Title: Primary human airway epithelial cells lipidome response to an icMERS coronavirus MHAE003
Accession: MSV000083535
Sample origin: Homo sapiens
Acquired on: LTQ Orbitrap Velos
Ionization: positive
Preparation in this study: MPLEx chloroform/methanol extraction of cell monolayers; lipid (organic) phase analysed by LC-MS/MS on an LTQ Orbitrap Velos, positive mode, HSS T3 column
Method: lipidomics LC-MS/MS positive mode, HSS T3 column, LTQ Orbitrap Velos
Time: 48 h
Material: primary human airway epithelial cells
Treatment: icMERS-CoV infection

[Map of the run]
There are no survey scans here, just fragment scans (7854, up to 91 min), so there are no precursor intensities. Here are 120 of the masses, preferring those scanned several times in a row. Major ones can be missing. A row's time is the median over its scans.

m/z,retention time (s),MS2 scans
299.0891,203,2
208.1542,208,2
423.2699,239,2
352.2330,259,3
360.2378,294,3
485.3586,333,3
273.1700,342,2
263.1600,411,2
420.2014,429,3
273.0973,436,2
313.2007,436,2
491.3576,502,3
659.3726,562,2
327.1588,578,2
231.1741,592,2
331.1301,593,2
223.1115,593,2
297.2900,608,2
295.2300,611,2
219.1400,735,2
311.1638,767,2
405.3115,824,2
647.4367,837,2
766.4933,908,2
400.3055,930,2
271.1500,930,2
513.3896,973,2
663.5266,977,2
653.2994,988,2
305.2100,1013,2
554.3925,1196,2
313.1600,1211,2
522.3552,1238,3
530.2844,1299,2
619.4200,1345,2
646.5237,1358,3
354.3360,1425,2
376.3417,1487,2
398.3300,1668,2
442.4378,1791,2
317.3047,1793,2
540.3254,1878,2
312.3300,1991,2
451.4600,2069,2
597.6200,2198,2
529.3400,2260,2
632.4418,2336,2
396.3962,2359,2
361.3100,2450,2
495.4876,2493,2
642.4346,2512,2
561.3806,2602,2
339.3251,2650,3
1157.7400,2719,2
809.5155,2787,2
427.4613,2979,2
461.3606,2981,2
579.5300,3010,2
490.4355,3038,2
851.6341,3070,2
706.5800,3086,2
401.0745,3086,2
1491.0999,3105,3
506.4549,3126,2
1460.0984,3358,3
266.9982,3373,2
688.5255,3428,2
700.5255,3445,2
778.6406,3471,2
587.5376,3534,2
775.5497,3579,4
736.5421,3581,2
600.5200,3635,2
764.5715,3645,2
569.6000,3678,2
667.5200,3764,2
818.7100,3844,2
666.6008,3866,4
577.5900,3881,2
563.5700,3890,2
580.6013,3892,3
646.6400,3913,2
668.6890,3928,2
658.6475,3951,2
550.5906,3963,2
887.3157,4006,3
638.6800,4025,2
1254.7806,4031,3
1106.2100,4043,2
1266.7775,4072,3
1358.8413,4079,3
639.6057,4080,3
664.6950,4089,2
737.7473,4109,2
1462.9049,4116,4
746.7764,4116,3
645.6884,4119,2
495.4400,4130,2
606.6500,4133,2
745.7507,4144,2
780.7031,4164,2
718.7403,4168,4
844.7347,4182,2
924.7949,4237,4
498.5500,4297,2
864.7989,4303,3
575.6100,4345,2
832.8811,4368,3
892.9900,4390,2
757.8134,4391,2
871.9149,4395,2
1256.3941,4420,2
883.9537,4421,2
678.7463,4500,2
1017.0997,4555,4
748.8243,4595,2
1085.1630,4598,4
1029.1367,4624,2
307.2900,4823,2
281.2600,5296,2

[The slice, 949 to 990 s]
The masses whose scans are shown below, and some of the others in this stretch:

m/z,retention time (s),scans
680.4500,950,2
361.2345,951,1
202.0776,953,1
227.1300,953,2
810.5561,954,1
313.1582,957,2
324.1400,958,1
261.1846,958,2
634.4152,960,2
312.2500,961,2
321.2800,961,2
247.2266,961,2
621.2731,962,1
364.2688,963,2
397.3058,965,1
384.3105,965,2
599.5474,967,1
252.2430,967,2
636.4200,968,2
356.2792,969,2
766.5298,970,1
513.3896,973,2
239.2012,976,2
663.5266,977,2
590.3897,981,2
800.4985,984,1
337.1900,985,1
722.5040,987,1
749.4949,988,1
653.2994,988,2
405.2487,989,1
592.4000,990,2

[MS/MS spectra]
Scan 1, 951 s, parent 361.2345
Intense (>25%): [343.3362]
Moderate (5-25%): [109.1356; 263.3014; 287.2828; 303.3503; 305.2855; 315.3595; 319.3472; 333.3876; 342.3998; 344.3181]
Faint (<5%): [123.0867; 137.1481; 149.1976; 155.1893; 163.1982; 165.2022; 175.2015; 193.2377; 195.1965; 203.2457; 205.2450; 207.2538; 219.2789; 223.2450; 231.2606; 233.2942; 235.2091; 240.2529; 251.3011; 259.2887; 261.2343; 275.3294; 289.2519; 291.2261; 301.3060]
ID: Tentative composition C20H34NaO4+. This ion alone may not settle the call. Much of the strong signal is not assigned to this ion.

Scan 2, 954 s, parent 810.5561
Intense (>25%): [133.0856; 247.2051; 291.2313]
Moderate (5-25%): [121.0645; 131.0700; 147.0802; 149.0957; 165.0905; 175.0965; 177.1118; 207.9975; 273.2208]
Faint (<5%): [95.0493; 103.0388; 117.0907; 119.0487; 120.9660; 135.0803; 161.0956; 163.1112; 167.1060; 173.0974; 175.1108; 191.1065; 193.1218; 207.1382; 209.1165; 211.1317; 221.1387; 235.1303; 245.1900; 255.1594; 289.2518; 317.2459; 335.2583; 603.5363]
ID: Fragments: 291.2313 C19H31O2+, 247.2051 C17H27O+, 177.1118 C8H17O4+, 133.0856 C6H13O3+. [M+NH4]+ of C41H76O14; a weak lead is CCCCCCCCCc1ccc(OCCOCCOCCOCCOCCOCCOCCOCCOCCOCCOCCOCCOCCO)cc1 or something close to it. Likely class: Phenol ethers.
Structure candidates for C41H76O14 [M+NH4]+, most likely first: CCCCCCCCCc1ccc(OCCOCCOCCOCCOCCOCCOCCOCCOCCOCCOCCOCCOCCO)cc1, p=0.38; CCC(C)CCC(CC)c1ccc(OCCOCCOCCOCCOCCOCCOCCOCCOCCOCCOCCOCCOCCO)cc1, p=0.06; CCCCCCC(C)(C)c1ccc(OCCOCCOCCOCCOCCOCCOCCOCCOCCOCCOCCOCCOCCO)cc1, p=0.05; CCCCCC(C)(CC)c1ccc(OCCOCCOCCOCCOCCOCCOCCOCCOCCOCCOCCOCCOCCO)cc1, p=0.04; other, p=0.47

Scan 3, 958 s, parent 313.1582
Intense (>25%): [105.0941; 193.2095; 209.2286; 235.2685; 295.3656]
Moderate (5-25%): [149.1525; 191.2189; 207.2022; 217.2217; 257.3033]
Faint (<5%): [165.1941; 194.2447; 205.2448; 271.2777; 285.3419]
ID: The ion is C23H21O+. A better scan would help confirm this. Much of the strong signal is not assigned to this ion.

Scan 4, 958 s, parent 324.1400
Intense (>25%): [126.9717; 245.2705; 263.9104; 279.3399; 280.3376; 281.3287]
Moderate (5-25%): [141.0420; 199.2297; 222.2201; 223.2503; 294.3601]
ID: Tentative composition C20H22NOS+.

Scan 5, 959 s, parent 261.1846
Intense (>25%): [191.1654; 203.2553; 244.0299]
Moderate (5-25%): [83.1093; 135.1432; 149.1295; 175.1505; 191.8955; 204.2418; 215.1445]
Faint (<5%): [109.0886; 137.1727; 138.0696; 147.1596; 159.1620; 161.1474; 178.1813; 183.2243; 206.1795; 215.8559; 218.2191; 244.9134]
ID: The ion is C17H25O2+. A better scan would help confirm this. Much of the strong signal is not assigned to this ion.

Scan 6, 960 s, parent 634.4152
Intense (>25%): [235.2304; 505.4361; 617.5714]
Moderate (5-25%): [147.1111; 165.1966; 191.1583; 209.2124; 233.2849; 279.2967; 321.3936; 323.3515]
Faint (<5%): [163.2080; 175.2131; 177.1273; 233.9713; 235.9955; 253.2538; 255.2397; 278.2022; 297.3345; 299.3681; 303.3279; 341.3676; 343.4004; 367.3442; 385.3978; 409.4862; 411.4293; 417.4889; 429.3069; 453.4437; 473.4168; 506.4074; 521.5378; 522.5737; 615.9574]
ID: The ion is C32H60NO11+. A better scan would help confirm this. Much of the strong signal is not assigned to this ion.

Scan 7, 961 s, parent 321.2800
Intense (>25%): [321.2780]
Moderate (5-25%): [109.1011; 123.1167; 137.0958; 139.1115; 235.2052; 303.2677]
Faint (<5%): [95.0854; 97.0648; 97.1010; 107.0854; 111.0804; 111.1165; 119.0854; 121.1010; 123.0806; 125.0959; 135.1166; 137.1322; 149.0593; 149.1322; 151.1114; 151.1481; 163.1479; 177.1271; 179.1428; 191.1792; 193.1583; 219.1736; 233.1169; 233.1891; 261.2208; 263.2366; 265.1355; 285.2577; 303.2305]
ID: Fragment formulas: 303.2677 C21H35O+, 137.0958 C9H13O+, 123.1167 C9H15+, 109.1011 C8H13+. C21H37O2+; most likely C21H36O2 as [M+H]+. No structure assigned.

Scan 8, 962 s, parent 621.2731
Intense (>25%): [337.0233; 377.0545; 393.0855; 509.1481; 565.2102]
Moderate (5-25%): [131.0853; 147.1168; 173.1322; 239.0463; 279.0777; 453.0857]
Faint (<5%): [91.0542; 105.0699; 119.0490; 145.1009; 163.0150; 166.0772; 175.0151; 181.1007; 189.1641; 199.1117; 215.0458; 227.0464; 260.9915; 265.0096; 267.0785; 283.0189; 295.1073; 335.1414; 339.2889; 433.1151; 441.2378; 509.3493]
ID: Fragment formulas: 565.2102 C31H31F2N2O6+, 509.1481 C27H23F2N2O6+. Formula C35H38F2N2O6 ([M+H]+), rings plus double bonds: 17. No structure assigned.

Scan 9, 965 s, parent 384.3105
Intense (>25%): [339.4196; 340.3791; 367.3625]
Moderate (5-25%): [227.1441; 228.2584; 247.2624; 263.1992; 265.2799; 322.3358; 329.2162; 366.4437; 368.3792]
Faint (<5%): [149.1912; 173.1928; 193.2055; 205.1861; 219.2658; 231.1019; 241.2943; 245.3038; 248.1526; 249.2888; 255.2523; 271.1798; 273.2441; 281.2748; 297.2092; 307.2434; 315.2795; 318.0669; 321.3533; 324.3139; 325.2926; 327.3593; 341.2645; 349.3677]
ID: Tentative composition C22H42NO4+. A better scan would help confirm this. Much of the strong signal is not assigned to this ion.

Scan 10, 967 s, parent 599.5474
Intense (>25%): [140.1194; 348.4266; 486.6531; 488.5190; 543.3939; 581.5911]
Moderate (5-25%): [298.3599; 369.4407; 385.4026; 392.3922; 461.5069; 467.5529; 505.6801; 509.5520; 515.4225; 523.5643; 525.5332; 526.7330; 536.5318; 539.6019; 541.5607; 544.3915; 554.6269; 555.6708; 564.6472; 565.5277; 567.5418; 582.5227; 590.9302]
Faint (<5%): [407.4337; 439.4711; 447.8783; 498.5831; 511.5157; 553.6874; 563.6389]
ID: The ion is C35H67N8+. A better scan would help confirm this.

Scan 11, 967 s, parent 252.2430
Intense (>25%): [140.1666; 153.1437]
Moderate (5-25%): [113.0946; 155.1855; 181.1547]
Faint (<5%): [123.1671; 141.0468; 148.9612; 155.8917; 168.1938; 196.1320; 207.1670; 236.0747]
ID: The ion is C15H30N3+. A better scan would help confirm this. Much of the strong signal is not assigned to this ion.

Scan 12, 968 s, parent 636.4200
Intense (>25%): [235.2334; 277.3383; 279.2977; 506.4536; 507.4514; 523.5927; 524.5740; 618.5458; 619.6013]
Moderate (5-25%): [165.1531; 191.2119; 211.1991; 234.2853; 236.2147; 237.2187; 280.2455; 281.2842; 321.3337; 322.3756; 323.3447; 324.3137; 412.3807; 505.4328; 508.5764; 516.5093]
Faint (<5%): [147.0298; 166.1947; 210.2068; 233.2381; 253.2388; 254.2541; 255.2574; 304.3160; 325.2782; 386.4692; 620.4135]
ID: Tentative composition C32H60NO11+. What was isolated is the M+2 isotope of that ion.

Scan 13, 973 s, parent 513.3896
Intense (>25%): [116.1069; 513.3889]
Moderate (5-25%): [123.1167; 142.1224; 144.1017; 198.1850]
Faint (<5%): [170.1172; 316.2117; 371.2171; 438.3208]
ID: Assigned product ions: 144.1017 C7H14NO2+, 116.1069 C6H14NO+. C28H53N2O6+; most likely C28H52N2O6 as [M+H]+. No structure assigned.
Structure candidates for C28H52N2O6 [M+H]+, most likely first: CCCON1C(C)(C)CC(OC(=O)CCC(=O)OC2CC(C)(C)N(OCCC)C(C)(C)C2)CC1(C)C, p=0.12; CC(C)ON1C(C)(C)CC(OC(=O)CCC(=O)OC2CC(C)(C)N(OC(C)C)C(C)(C)C2)CC1(C)C, p=0.11; COCCN1C(C)(C)CC(OC(=O)CCC(=O)OC2CC(C)(C)N(CCOC)C(C)(C)C2)CC1(C)C (in silico), p=0.07; other, p=0.70

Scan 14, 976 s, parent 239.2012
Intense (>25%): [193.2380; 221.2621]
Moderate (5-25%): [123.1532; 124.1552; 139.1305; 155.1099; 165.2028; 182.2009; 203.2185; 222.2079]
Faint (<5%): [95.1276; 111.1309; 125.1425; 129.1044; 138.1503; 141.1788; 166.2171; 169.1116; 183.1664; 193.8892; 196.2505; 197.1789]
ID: Tentative composition C15H27O2+. A better scan would help confirm this. Much of the strong signal is not assigned to this ion.

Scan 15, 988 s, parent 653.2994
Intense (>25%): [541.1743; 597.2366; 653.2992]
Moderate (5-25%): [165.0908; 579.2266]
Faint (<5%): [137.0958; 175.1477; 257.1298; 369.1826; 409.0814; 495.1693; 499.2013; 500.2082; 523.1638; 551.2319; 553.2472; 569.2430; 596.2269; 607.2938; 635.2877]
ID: Candidate ion formulas, none certain: C29H49O16+, score 0.85; C42H41N2O5+, score 0.14. Top candidate: [M+H]+ of C29H48O16. Under C29H49O16+: assigned product ions: 597.2366 C25H41O16+, 579.2266 C25H39O15+, 541.1743 C21H33O16+, 165.0908 C10H13O2+. Mass differences fit C4H8 to 597.2366.

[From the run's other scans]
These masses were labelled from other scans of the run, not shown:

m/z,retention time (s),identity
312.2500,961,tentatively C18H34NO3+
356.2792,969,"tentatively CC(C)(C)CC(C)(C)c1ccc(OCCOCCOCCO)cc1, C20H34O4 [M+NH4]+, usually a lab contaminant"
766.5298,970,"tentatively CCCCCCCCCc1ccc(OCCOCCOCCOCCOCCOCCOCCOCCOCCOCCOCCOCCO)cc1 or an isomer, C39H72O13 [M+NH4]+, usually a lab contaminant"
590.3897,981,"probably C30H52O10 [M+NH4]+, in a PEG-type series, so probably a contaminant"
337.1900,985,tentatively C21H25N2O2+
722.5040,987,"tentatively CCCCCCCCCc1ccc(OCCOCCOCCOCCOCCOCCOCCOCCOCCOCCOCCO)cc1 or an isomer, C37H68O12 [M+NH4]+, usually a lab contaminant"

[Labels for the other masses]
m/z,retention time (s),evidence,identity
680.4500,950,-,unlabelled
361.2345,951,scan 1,tentatively C20H34NaO4+ (the spectrum may be mixed)
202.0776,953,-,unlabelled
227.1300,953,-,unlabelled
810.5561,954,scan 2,"tentatively CCCCCCCCCc1ccc(OCCOCCOCCOCCOCCOCCOCCOCCOCCOCCOCCOCCOCCO)cc1 or an isomer, C41H76O14 [M+NH4]+, usually a lab contaminant"
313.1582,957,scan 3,probably C23H21O+ (the spectrum may be mixed)
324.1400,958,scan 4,tentatively C20H22NOS+
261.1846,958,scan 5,probably C17H25O2+ (the spectrum may be mixed)
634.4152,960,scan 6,"probably C32H60NO11+ (the spectrum may be mixed), in a PEG-type series, so probably a contaminant"
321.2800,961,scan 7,probably C21H36O2 [M+H]+
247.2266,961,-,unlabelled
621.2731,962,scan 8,probably C35H38F2N2O6 [M+H]+
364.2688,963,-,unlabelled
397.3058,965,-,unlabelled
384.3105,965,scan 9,tentatively C22H42NO4+ (the spectrum may be mixed)
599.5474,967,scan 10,probably C35H67N8+
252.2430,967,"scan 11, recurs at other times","probably C15H30N3+ (the spectrum may be mixed) (perhaps background, or a peak's tail)"
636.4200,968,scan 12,perhaps an isotope peak of C32H60NO11+
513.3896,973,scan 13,probably C28H52N2O6 [M+H]+
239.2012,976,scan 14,tentatively C15H27O2+ (the spectrum may be mixed)
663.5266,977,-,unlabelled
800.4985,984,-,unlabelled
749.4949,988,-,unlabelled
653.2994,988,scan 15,unlabelled
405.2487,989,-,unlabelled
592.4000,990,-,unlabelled